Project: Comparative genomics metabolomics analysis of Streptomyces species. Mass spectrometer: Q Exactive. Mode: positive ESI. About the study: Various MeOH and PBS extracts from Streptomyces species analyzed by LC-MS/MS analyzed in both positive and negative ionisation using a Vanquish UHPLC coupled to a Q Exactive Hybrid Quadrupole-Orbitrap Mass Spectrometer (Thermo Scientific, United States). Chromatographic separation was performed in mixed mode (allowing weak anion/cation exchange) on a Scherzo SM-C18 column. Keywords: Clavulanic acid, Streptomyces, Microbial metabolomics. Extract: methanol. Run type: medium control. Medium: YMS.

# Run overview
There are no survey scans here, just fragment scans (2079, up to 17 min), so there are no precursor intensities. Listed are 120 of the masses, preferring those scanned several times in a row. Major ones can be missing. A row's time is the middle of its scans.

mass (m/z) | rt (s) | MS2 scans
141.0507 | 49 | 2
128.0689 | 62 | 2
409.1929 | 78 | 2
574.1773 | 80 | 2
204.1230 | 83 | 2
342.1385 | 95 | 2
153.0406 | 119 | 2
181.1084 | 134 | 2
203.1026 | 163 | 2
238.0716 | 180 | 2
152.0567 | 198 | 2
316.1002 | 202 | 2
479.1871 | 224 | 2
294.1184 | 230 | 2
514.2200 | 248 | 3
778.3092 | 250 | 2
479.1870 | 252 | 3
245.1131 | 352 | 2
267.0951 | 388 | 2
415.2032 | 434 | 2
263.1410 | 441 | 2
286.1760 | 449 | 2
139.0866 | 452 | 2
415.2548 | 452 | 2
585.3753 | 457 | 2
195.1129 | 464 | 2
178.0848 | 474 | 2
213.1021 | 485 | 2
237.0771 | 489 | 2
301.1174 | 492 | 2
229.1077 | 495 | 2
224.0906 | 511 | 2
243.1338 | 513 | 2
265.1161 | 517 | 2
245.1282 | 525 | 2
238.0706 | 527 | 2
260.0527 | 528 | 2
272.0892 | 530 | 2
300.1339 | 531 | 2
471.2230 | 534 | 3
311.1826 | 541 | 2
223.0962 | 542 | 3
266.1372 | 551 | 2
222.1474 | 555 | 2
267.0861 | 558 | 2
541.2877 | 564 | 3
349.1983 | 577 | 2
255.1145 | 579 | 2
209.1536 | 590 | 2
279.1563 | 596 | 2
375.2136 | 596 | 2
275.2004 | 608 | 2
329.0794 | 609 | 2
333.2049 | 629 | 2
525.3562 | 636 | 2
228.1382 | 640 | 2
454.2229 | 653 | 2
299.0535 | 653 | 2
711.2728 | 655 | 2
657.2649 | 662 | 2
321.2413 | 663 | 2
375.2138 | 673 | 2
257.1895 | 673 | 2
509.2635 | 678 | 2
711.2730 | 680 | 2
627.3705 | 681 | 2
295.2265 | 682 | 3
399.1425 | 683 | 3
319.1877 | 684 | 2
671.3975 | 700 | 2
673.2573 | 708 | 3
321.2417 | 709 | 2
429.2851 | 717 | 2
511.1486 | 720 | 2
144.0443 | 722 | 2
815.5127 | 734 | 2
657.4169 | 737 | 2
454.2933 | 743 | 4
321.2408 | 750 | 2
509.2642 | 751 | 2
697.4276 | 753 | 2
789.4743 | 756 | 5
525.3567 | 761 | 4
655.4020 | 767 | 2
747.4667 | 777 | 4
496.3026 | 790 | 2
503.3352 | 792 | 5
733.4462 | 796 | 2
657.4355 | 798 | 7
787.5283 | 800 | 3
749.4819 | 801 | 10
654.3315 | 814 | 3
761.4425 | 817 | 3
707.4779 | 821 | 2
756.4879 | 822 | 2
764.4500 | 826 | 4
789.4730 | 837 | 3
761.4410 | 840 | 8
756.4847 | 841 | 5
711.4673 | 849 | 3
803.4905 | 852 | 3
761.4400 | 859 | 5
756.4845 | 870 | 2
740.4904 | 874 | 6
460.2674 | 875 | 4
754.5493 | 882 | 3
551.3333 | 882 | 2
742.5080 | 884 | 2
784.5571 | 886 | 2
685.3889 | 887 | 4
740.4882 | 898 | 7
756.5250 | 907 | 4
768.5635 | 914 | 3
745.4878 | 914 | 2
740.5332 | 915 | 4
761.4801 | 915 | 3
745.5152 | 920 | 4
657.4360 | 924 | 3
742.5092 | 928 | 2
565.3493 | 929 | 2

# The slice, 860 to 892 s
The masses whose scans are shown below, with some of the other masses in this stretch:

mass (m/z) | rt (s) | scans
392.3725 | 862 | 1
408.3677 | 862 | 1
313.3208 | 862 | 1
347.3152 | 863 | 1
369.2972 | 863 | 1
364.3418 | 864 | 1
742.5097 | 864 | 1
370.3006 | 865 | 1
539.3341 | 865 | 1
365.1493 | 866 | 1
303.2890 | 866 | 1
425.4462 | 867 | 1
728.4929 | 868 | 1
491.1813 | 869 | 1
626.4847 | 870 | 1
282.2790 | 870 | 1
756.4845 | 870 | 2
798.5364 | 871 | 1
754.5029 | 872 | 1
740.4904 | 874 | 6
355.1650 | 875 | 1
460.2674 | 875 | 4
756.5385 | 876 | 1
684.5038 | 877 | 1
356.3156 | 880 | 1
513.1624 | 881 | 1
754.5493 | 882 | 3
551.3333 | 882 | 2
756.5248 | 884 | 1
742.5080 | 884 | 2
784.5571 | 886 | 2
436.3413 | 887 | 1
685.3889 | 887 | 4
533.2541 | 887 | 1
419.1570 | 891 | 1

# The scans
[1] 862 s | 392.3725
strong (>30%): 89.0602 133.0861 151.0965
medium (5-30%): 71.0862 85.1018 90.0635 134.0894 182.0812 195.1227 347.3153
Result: Ion C22H50NO4+, likely [M+NH4]+ of C22H46O4; structure open. Confidence 0.95. Class: Organooxygen compounds.
Annotated peaks:
  71.0862 C5H11+
  85.1018 C6H13+
  151.0965 C6H15O4+
  347.3153 C20H43O4+ (loss of C2H7N)
Ranked candidates for C22H46O4 [M+NH4]+:
  2-[2-(2-hexadecoxyethoxy)ethoxy]ethanol, CCCCCCCCCCCCCCCCOCCOCCOCCO, p=50%
  other, p=50%

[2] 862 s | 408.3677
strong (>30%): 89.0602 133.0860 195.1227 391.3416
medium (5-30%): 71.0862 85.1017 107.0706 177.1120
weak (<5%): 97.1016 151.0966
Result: Tentatively 2-[2-[2-(2-tetradecoxyethoxy)ethoxy]ethoxy]ethanol, CCCCCCCCCCCCCCOCCOCCOCCOCCO or a related isomer (C22H46O5, [M+NH4]+). Confidence 0.69. Class: Organooxygen compounds.
Annotated peaks:
  71.0862 C5H11+
  85.1017 C6H13+
  97.1016 C7H13+
  107.0706 C4H11O3+
  151.0966 C6H15O4+
  195.1227 C8H19O5+
  391.3416 C22H47O5+ (loss of NH3)

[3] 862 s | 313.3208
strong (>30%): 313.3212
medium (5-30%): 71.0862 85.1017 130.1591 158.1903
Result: Tentatively 1-decyl-3-octylurea, CCCCCCCCCCNC(=O)NCCCCCCCC or a related isomer (C19H40N2O, [M+H]+). Confidence 0.51. Class: Organic carbonic acids and derivatives.
Annotated peaks:
  71.0862 C5H11+
  85.1017 C6H13+
  130.1591 C8H20N+
  158.1903 C10H24N+
  313.3212 C19H41N2O+ precursor

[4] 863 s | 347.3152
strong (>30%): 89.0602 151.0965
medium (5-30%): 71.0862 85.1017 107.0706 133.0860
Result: The ion is C20H43O4+. Confidence 1.00. Class: Organooxygen compounds.
Annotated peaks:
  71.0862 C5H11+
  85.1017 C6H13+
  107.0706 C4H11O3+
  151.0965 C6H15O4+

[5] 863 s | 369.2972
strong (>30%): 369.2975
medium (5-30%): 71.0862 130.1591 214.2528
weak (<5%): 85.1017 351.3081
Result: The ion is C20H42NaO4+. Another ion of the same compound would help confirm this.

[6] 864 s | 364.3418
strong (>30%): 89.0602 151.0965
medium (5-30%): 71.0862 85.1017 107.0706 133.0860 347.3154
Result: Tentatively 2-[2-(2-tetradecoxyethoxy)ethoxy]ethanol, CCCCCCCCCCCCCCOCCOCCOCCO or a related isomer (C20H42O4, [M+NH4]+). Confidence 0.61. Class: Organooxygen compounds.
Annotated peaks:
  71.0862 C5H11+
  85.1017 C6H13+
  107.0706 C4H11O3+
  151.0965 C6H15O4+
  347.3154 C20H43O4+ (loss of NH3)

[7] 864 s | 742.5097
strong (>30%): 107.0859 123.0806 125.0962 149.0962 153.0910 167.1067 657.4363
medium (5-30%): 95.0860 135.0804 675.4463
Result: [M+NH4]+ of C40H68O11; best candidate, uncertain: Nigericin, COC1CC(CC2CCC(C)C(C(C)C(=O)O)O2)OC2(OC(C)(C3CCC(C)(C4OC(C5OC(O)(CO)C(C)CC5C)CC4C)O3)CC2C)C1C. Confidence 0.53.
Annotated peaks:
  95.0860 C7H11+
  107.0859 C8H11+
  123.0806 C8H11O+
  125.0962 C8H13O+
  135.0804 C9H11O+
  149.0962 C10H13O+
  153.0910 C9H13O2+
  167.1067 C10H15O2+
  657.4363 C39H61O8+
  675.4463 C39H63O9+
Ranked candidates for C40H68O11 [M+NH4]+:
  Nigericin, COC1CC(CC2CCC(C)C(C(C)C(=O)O)O2)OC2(OC(C)(C3CCC(C)(C4OC(C5OC(O)(CO)C(C)CC5C)CC4C)O3)CC2C)C1C, p=53%
  Abierixin, COC1CC(CC(O)CCC(C)C=C(C)C(=O)O)OC2(OC(C)(C3CCC(C)(C4OC(C5OC(O)(CO)C(C)CC5C)CC4C)O3)CC2C)C1C, p=12%
  CC1CC(C)C(O)(CO)OC1C1CC(C)C(C2(C)CCC(C3(C)CC(C)C4(OC(CC5CCC(C)C(C(C)C(=O)O)O5)CC(CO)C4C)O3)O2)O1, p=4%
  other, p=31%

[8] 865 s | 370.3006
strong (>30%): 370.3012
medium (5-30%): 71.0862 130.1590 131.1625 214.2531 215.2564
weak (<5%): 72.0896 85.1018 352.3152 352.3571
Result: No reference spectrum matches. No confident formula. By mass alone: 130.1590 C8H20N+.

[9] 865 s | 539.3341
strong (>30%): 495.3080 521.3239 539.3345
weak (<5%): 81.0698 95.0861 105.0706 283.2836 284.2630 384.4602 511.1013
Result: Ion C31H48NaO6+, likely [M+Na]+ of C31H48O6; structure open. Confidence 0.96.
Annotated peaks:
  81.0698 C6H9+
  95.0861 C7H11+
  105.0706 C8H9+
  495.3080 C29H44NaO5+ (loss of C2H4O)
  521.3239 C31H46NaO5+ (loss of H2O)
  539.3345 C31H48NaO6+ precursor

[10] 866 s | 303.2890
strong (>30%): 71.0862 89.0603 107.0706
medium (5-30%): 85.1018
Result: Tentatively 2-(2-tetradecoxyethoxy)ethanol, CCCCCCCCCCCCCCOCCOCCO or a related isomer (C18H38O3, [M+H]+). Confidence 0.56. Class: Organooxygen compounds.
Annotated peaks:
  71.0862 C5H11+
  85.1018 C6H13+
  107.0706 C4H11O3+

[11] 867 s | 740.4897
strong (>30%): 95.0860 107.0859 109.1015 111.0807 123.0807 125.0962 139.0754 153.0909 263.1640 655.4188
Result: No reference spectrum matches. Candidate ion formulas, none certain: C47H66NO6+, score 0.08. By mass alone: 125.0962 C8H13O+, 123.0807 C8H11O+, 111.0807 C7H11O+, 109.1015 C8H13+, 107.0859 C8H11+, 95.0860 C7H11+.

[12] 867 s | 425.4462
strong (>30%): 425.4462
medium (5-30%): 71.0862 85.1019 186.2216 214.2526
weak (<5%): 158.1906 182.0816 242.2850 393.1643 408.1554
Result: Tentatively 1-dodecyl-3-tetradecylurea, CCCCCCCCCCCCCCNC(=O)NCCCCCCCCCCCC or a related isomer (C27H56N2O, [M+H]+). Confidence 0.69. Class: Organic carbonic acids and derivatives.
Annotated peaks:
  71.0862 C5H11+
  85.1019 C6H13+
  158.1906 C10H24N+
  186.2216 C12H28N+
  214.2526 C14H32N+
  242.2850 C16H36N+
  425.4462 C27H57N2O+ precursor

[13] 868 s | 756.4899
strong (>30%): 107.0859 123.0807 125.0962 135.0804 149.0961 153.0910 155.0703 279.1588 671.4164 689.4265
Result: Ion C40H70NO12+, likely [M+NH4]+ of C40H66O12; structure open. Confidence 0.90.
Annotated peaks:
  107.0859 C8H11+
  123.0807 C8H11O+
  125.0962 C8H13O+
  135.0804 C9H11O+
  149.0961 C10H13O+
  153.0910 C9H13O2+
  155.0703 C8H11O3+
  279.1588 C16H23O4+
  671.4164 C39H59O9+
  689.4265 C39H61O10+

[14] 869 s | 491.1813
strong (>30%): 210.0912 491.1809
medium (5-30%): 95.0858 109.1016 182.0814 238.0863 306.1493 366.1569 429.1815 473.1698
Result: The ion is C27H27N2O7+. Confidence 1.00.
Annotated peaks:
  95.0858 C7H11+
  109.1016 C8H13+
  182.0814 C9H12NO3+
  210.0912 C14H12NO+
  238.0863 C15H12NO2+
  306.1493 C20H20NO2+
  366.1569 C21H22N2O4+•
  429.1815 C26H25N2O4+ (loss of CH2O3)
  491.1809 C27H27N2O7+ precursor

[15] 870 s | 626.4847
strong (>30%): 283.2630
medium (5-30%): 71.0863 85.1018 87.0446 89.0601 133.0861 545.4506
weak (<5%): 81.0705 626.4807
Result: [M+NH4]+ of C32H64O10; probably CCCCCCCCCCCCCCCC(=O)OCCOCCOCCOCCOCCOCCOCCOCCO or a near isomer. Confidence 0.73. Class: Fatty Acyls.
Annotated peaks:
  71.0863 C5H11+
  81.0705 C6H9+
  85.1018 C6H13+
  87.0446 C4H7O2+
  89.0601 C4H9O2+
  133.0861 C6H13O3+
  283.2630 C18H35O2+
  626.4807 C32H68NO10+ precursor

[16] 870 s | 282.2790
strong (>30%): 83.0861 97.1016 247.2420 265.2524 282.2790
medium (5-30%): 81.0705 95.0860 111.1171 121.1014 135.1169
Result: Lipid FA 18:1 amide (C18H35NO, [M+H]+), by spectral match. Class: fatty acid amide.
Annotated peaks:
  81.0705 C6H9+
  83.0861 C6H11+
  95.0860 C7H11+
  97.1016 C7H13+
  111.1171 C8H15+
  121.1014 C9H13+
  135.1169 C10H15+
  247.2420 C18H31+ (loss of H2O + NH3)
  265.2524 C18H33O+ (loss of NH3)
  282.2790 C18H36NO+ precursor

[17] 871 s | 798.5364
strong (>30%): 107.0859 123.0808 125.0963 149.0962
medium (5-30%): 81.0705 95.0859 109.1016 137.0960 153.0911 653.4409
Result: Tentatively CCC(=O)OC1(CO)OC(C2CC(C)C(C3(C)CCC(C4(C)CC(C)C5(OC(CC6CCC(C)C(C(C)C(=O)O)O6)CC(OC)C5C)O4)O3)O2)C(C)CC1C or a related isomer (C43H72O12, [M+NH4]+). Confidence 0.51.
Annotated peaks:
  81.0705 C6H9+
  95.0859 C7H11+
  107.0859 C8H11+
  109.1016 C8H13+
  123.0808 C8H11O+
  125.0963 C8H13O+
  137.0960 C9H13O+
  149.0962 C10H13O+
  153.0911 C9H13O2+
  653.4409 C40H61O7+

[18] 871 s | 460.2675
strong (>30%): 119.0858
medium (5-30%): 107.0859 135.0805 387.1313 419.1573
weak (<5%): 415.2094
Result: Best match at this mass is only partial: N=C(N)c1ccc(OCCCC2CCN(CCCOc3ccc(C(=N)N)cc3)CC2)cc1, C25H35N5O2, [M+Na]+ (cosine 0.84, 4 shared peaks). No confident formula. By mass alone: 135.0805 C9H11O+, 119.0858 C9H11+, 107.0859 C8H11+.

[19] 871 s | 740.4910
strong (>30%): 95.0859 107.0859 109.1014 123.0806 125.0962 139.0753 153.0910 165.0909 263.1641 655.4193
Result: Ion C40H70NO11+, likely [M+NH4]+ of C40H66O11; structure open. Confidence 0.89.
Annotated peaks:
  95.0859 C7H11+
  107.0859 C8H11+
  109.1014 C8H13+
  123.0806 C8H11O+
  125.0962 C8H13O+
  139.0753 C8H11O2+
  153.0910 C9H13O2+
  165.0909 C10H13O2+
  263.1641 C16H23O3+
  655.4193 C39H59O8+

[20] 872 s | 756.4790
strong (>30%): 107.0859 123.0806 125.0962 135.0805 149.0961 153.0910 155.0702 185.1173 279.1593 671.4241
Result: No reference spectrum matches. Candidate ion formulas, none certain: C40H71NO10P+, score 0.25. By mass alone: 155.0702 C8H11O3+, 149.0961 C10H13O+, 135.0805 C9H11O+, 125.0962 C8H13O+, 123.0806 C8H11O+, 107.0859 C8H11+.

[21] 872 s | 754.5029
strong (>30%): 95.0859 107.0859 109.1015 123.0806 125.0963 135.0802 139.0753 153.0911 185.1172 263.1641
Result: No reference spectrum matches. Candidate ion formulas, none certain: C41H73NO9P+, score 0.29; C48H68NO6+, score 0.26. By mass alone: 135.0802 C9H11O+, 125.0963 C8H13O+, 123.0806 C8H11O+, 109.1015 C8H13+, 107.0859 C8H11+, 95.0859 C7H11+.

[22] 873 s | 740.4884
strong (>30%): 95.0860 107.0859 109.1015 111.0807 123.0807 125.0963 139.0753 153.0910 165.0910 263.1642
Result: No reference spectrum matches. Candidate ion formulas, none certain: C47H66NO6+, score 0.53. If C47H66NO6+: fragments: 263.1642 C16H23O3+, 165.0910 C10H13O2+, 153.0910 C9H13O2+, 139.0753 C8H11O2+, 125.0963 C8H13O+, 123.0807 C8H11O+, 111.0807 C7H11O+, 109.1015 C8H13+, 107.0859 C8H11+, 95.0860 C7H11+.

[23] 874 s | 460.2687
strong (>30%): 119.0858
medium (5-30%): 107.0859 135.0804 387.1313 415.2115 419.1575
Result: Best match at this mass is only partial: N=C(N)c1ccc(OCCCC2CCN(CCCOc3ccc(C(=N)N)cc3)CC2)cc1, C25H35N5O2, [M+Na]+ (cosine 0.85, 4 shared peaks). Candidate ion formulas, none certain: C26H38NO6+, score 0.73. If C26H38NO6+: fragments: 415.2115 C24H31O6+, 135.0804 C9H11O+, 119.0858 C9H11+, 107.0859 C8H11+.

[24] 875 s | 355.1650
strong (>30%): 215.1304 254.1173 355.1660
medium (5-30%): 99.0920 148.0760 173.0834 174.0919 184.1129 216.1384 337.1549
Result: [M+H]+ of C20H22N2O4; best candidate, uncertain: Asperorydine H, CNc1cccc2c1C(=O)C1C3C(O)=C(C(C)=O)C(=O)N3C(C)(C)C1C2. Confidence 0.63.
Annotated peaks:
  99.0920 C5H11N2+
  148.0760 C9H10NO+
  173.0834 C11H11NO+•
  174.0919 C11H12NO+
  184.1129 C13H14N+
  215.1304 C14H17NO+•
  216.1384 C14H18NO+
  254.1173 C16H16NO2+
  337.1549 C20H21N2O3+ (loss of H2O)
  355.1660 C20H23N2O4+ precursor
Ranked candidates for C20H22N2O4 [M+H]+:
  Asperorydine H, CNc1cccc2c1C(=O)C1C3C(O)=C(C(C)=O)C(=O)N3C(C)(C)C1C2, p=63%
  other, p=37%

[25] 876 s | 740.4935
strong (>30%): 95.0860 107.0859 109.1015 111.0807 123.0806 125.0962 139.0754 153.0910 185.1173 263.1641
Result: Ion C40H70NO11+, likely [M+NH4]+ of C40H66O11; structure open. Confidence 0.86.
Annotated peaks:
  95.0860 C7H11+
  107.0859 C8H11+
  109.1015 C8H13+
  111.0807 C7H11O+
  123.0806 C8H11O+
  125.0962 C8H13O+
  139.0754 C8H11O2+
  153.0910 C9H13O2+
  185.1173 C10H17O3+
  263.1641 C16H23O3+

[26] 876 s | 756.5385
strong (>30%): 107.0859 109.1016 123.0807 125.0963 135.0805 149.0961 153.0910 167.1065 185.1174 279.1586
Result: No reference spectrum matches. Candidate ion formulas, none certain: C38H79NO11P+, score 0.31. By mass alone: 149.0961 C10H13O+, 135.0805 C9H11O+, 125.0963 C8H13O+, 123.0807 C8H11O+, 109.1016 C8H13+, 107.0859 C8H11+.

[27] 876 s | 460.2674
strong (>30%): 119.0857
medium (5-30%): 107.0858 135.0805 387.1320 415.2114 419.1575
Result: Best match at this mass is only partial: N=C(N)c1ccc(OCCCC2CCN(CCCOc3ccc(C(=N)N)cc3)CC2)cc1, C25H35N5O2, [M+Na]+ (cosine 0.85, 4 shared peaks). No confident formula. By mass alone: 135.0805 C9H11O+, 119.0857 C9H11+, 107.0858 C8H11+.

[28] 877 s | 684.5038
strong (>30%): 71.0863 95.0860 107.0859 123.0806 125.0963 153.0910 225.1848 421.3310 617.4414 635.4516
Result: Ion C38H70NO9+, likely [M+NH4]+ of C38H66O9; structure open. Confidence 0.97.
Annotated peaks:
  71.0863 C5H11+
  95.0860 C7H11+
  107.0859 C8H11+
  123.0806 C8H11O+
  125.0963 C8H13O+
  153.0910 C9H13O2+
  225.1848 C14H25O2+
  421.3310 C26H45O4+
  617.4414 C37H61O7+
  635.4516 C37H63O8+

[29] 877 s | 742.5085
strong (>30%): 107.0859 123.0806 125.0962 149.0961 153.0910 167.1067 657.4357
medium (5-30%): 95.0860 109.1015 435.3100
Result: [M+NH4]+ of C40H68O11; best candidate, uncertain: Nigericin, COC1CC(CC2CCC(C)C(C(C)C(=O)O)O2)OC2(OC(C)(C3CCC(C)(C4OC(C5OC(O)(CO)C(C)CC5C)CC4C)O3)CC2C)C1C. Confidence 0.53.
Annotated peaks:
  95.0860 C7H11+
  107.0859 C8H11+
  109.1015 C8H13+
  123.0806 C8H11O+
  125.0962 C8H13O+
  149.0961 C10H13O+
  153.0910 C9H13O2+
  167.1067 C10H15O2+
  435.3100 C26H43O5+
  657.4357 C39H61O8+
Ranked candidates for C40H68O11 [M+NH4]+:
  Nigericin, COC1CC(CC2CCC(C)C(C(C)C(=O)O)O2)OC2(OC(C)(C3CCC(C)(C4OC(C5OC(O)(CO)C(C)CC5C)CC4C)O3)CC2C)C1C, p=53%
  Abierixin, COC1CC(CC(O)CCC(C)C=C(C)C(=O)O)OC2(OC(C)(C3CCC(C)(C4OC(C5OC(O)(CO)C(C)CC5C)CC4C)O3)CC2C)C1C, p=12%
  CC1CC(C)C(O)(CO)OC1C1CC(C)C(C2(C)CCC(C3(C)CC(C)C4(OC(CC5CCC(C)C(C(C)C(=O)O)O5)CC(CO)C4C)O3)O2)O1, p=4%
  other, p=31%

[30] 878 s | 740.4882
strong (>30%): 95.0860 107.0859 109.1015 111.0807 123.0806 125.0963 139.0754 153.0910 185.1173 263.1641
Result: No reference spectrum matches. Candidate ion formulas, none certain: C47H66NO6+, score 0.50. By mass alone: 125.0963 C8H13O+, 123.0806 C8H11O+, 111.0807 C7H11O+, 109.1015 C8H13+, 107.0859 C8H11+, 95.0860 C7H11+.

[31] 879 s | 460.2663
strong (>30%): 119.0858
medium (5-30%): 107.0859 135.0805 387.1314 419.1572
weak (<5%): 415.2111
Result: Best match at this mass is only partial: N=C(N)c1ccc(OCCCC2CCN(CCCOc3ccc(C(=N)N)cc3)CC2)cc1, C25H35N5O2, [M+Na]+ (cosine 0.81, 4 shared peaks). No confident formula. By mass alone: 135.0805 C9H11O+, 119.0858 C9H11+, 107.0859 C8H11+.

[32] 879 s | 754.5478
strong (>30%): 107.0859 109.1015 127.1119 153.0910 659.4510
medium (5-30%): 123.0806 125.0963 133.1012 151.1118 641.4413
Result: Ion formula probably C42H76NO10+. Confidence 0.59.
Annotated peaks:
  107.0859 C8H11+
  109.1015 C8H13+
  123.0806 C8H11O+
  125.0963 C8H13O+
  127.1119 C8H15O+
  133.1012 C10H13+
  151.1118 C10H15O+
  153.0910 C9H13O2+
  641.4413 C39H61O7+
  659.4510 C39H63O8+

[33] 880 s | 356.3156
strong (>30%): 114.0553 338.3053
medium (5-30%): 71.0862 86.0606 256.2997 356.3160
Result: Tentatively 4-[hexadecyl(methyl)amino]-4-oxobutanoic acid, CCCCCCCCCCCCCCCCN(C)C(=O)CCC(=O)O or a related isomer (C21H41NO3, [M+H]+). Confidence 0.68. Class: Fatty Acyls.
Annotated peaks:
  71.0862 C5H11+
  86.0606 C4H8NO+
  114.0553 C5H8NO2+
  256.2997 C17H38N+
  338.3053 C21H40NO2+ (loss of H2O)
  356.3160 C21H42NO3+ precursor

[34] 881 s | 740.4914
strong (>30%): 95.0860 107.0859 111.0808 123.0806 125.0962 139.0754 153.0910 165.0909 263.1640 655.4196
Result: Ion C40H70NO11+, likely [M+NH4]+ of C40H66O11; structure open. Confidence 0.89.
Annotated peaks:
  95.0860 C7H11+
  107.0859 C8H11+
  111.0808 C7H11O+
  123.0806 C8H11O+
  125.0962 C8H13O+
  139.0754 C8H11O2+
  153.0910 C9H13O2+
  165.0909 C10H13O2+
  263.1640 C16H23O3+
  655.4196 C39H59O8+

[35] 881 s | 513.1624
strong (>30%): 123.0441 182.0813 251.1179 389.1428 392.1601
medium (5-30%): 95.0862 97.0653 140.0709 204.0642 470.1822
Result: Ion C27H26N2NaO7+, likely [M+Na]+ of C27H26N2O7; structure open. Another ion of the same compound would help confirm this. Confidence 0.74.
Annotated peaks:
  95.0862 C7H11+
  97.0653 C6H9O+
  123.0441 C7H7O2+
  140.0709 C7H10NO2+
  182.0813 C9H12NO3+
  204.0642 C9H11NNaO3+
  251.1179 C16H15N2O+

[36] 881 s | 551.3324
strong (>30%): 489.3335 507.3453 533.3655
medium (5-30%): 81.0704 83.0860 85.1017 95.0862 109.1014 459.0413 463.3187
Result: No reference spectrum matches. No confident formula. By mass alone: 109.1014 C8H13+, 95.0862 C7H11+, 85.1017 C6H13+, 83.0860 C6H11+, 81.0704 C6H9+.

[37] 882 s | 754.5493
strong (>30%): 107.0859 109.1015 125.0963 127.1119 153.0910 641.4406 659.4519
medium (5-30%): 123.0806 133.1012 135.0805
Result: Ion formula probably C42H76NO10+. Confidence 0.59.
Annotated peaks:
  107.0859 C8H11+
  109.1015 C8H13+
  123.0806 C8H11O+
  125.0963 C8H13O+
  127.1119 C8H15O+
  133.1012 C10H13+
  135.0805 C9H11O+
  153.0910 C9H13O2+
  641.4406 C39H61O7+
  659.4519 C39H63O8+

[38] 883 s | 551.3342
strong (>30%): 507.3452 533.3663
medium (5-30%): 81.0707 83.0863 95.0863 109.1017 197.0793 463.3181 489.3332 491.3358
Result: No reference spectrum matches. No confident formula. Neutral losses: CO2 to 507.3452. By mass alone: 109.1017 C8H13+.

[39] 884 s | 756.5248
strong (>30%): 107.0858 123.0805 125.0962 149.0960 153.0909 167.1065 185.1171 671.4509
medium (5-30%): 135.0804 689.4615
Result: Ion C41H74NO11+, likely [M+NH4]+ of C41H70O11; structure open. Confidence 1.00.
Annotated peaks:
  107.0858 C8H11+
  123.0805 C8H11O+
  125.0962 C8H13O+
  135.0804 C9H11O+
  149.0960 C10H13O+
  153.0909 C9H13O2+
  167.1065 C10H15O2+
  185.1171 C10H17O3+
  671.4509 C40H63O8+
  689.4615 C40H65O9+
Ranked candidates for C41H70O11 [M+NH4]+:
  COC1CC(CC2CCC(C)C(C(C)C(=O)O)O2)OC2(OC(C)(C3CCC(C)(C4OC(C5OC(CO)(OC)C(C)CC5C)CC4C)O3)CC2C)C1C, p=8%
  COCC1(O)OC(C2CC(C)C(C3(C)CCC(C4(C)CC(C)C5(OC(CC6CCC(C)C(C(C)C(=O)O)O6)CC(OC)C5C)O4)O3)O2)C(C)CC1C, p=4%
  COC(=O)C(C)C1OC(CC2CC(OC)C(C)C3(O2)OC(C)(C2CCC(C)(C4OC(C5OC(O)(CO)C(C)CC5C)CC4C)O2)CC3C)CCC1C (in silico), p=4%
  COC1CC(CC(O)CCC(C)C=C(C)C(=O)O)OC2(OC(C)(C3CCC(C)(C4OC(C5OC(OC)(OC)C(C)CC5C)CC4C)O3)CC2C)C1C, p=4%
  other, p=80%

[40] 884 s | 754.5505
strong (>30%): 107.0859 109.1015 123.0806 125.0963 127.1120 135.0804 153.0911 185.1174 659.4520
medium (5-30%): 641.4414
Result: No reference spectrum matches. No confident formula. By mass alone: 135.0804 C9H11O+, 127.1120 C8H15O+, 125.0963 C8H13O+, 123.0806 C8H11O+, 109.1015 C8H13+, 107.0859 C8H11+.

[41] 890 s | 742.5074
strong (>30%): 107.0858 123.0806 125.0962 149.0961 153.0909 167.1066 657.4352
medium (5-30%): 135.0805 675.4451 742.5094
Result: [M+NH4]+ of C40H68O11; best candidate, uncertain: Nigericin, COC1CC(CC2CCC(C)C(C(C)C(=O)O)O2)OC2(OC(C)(C3CCC(C)(C4OC(C5OC(O)(CO)C(C)CC5C)CC4C)O3)CC2C)C1C. Confidence 0.53.
Annotated peaks:
  107.0858 C8H11+
  123.0806 C8H11O+
  125.0962 C8H13O+
  135.0805 C9H11O+
  149.0961 C10H13O+
  153.0909 C9H13O2+
  167.1066 C10H15O2+
  657.4352 C39H61O8+
  742.5094 C40H72NO11+ precursor
Ranked candidates for C40H68O11 [M+NH4]+:
  Nigericin, COC1CC(CC2CCC(C)C(C(C)C(=O)O)O2)OC2(OC(C)(C3CCC(C)(C4OC(C5OC(O)(CO)C(C)CC5C)CC4C)O3)CC2C)C1C, p=53%
  Abierixin, COC1CC(CC(O)CCC(C)C=C(C)C(=O)O)OC2(OC(C)(C3CCC(C)(C4OC(C5OC(O)(CO)C(C)CC5C)CC4C)O3)CC2C)C1C, p=12%
  CC1CC(C)C(O)(CO)OC1C1CC(C)C(C2(C)CCC(C3(C)CC(C)C4(OC(CC5CCC(C)C(C(C)C(=O)O)O5)CC(CO)C4C)O3)O2)O1, p=4%
  other, p=31%

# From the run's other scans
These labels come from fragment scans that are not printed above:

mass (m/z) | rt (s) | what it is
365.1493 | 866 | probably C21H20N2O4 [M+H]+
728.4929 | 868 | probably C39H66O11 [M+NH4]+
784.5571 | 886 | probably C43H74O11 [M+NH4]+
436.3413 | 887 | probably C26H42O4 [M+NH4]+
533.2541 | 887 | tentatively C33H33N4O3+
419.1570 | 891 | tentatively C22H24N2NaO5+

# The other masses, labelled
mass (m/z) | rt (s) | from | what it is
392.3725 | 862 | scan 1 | probably C22H46O4 [M+NH4]+, in a PEG-type series, so probably a contaminant
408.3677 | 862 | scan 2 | tentatively 2-[2-[2-(2-tetradecoxyethoxy)ethoxy]ethoxy]ethanol or an isomer, C22H46O5 [M+NH4]+, usually a lab contaminant
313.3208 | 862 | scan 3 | tentatively 1-decyl-3-octylurea or an isomer, C19H40N2O [M+H]+, usually a lab contaminant
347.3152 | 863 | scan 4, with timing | probably [M+H]+ of the molecule that gives 364.3418 (tentatively 2-[2-(2-tetradecoxyethoxy)ethoxy]ethanol or an isomer), usually a lab contaminant
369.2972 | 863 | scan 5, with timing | probably [M+Na]+ of the molecule that gives 364.3418 (tentatively 2-[2-(2-tetradecoxyethoxy)ethoxy]ethanol or an isomer), usually a lab contaminant
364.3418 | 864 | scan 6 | tentatively 2-[2-(2-tetradecoxyethoxy)ethoxy]ethanol or an isomer, C20H42O4 [M+NH4]+, usually a lab contaminant
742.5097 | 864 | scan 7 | tentatively Nigericin, C40H68O11 [M+NH4]+
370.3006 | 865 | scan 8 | unassigned
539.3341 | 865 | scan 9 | probably C31H48O6 [M+Na]+
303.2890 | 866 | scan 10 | tentatively 2-(2-tetradecoxyethoxy)ethanol or an isomer, C18H38O3 [M+H]+, usually a lab contaminant
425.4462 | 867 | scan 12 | tentatively 1-dodecyl-3-tetradecylurea or an isomer, C27H56N2O [M+H]+, usually a lab contaminant
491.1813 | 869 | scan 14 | C27H27N2O7+
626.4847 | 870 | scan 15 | likely CCCCCCCCCCCCCCCC(=O)OCCOCCOCCOCCOCCOCCOCCOCCO or an isomer, C32H64O10 [M+NH4]+, usually a lab contaminant
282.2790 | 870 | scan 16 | putatively FA 18:1 amide, C18H35NO [M+H]+, usually a lab contaminant
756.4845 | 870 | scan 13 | probably C40H66O12 [M+NH4]+
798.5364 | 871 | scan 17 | tentatively CCC(=O)OC1(CO)OC(C2CC(C)C(C3(C)CCC(C4(C)CC(C)C5(OC(CC6CCC(C)C(C(C)C(=O)O)O6)CC(OC)C5C)O4)O3)O2)C(C)CC1C or an isomer, C43H72O12 [M+NH4]+
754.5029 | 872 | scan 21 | unassigned
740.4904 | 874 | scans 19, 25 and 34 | probably C40H66O11 [M+NH4]+
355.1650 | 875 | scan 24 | tentatively Asperorydine H, C20H22N2O4 [M+H]+
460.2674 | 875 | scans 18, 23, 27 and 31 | unassigned
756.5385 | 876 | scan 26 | unassigned
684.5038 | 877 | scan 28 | probably C38H66O9 [M+NH4]+
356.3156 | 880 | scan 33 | tentatively 4-[hexadecyl(methyl)amino]-4-oxobutanoic acid or an isomer, C21H41NO3 [M+H]+
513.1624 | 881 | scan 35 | probably C27H26N2O7 [M+Na]+
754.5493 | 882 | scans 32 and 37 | tentatively C42H76NO10+
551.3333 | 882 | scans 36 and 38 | unassigned
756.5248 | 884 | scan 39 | probably C41H70O11 [M+NH4]+
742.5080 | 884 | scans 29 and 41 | tentatively Nigericin, C40H68O11 [M+NH4]+
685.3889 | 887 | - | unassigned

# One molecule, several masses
- At 864 s, 3 masses probably come from one molecule, tentatively 2-[2-(2-tetradecoxyethoxy)ethoxy]ethanol or an isomer (C20H42O4), usually a lab contaminant: 364.3418 [M+NH4]+, 347.3152 [M+H]+ and 369.2972 [M+Na]+.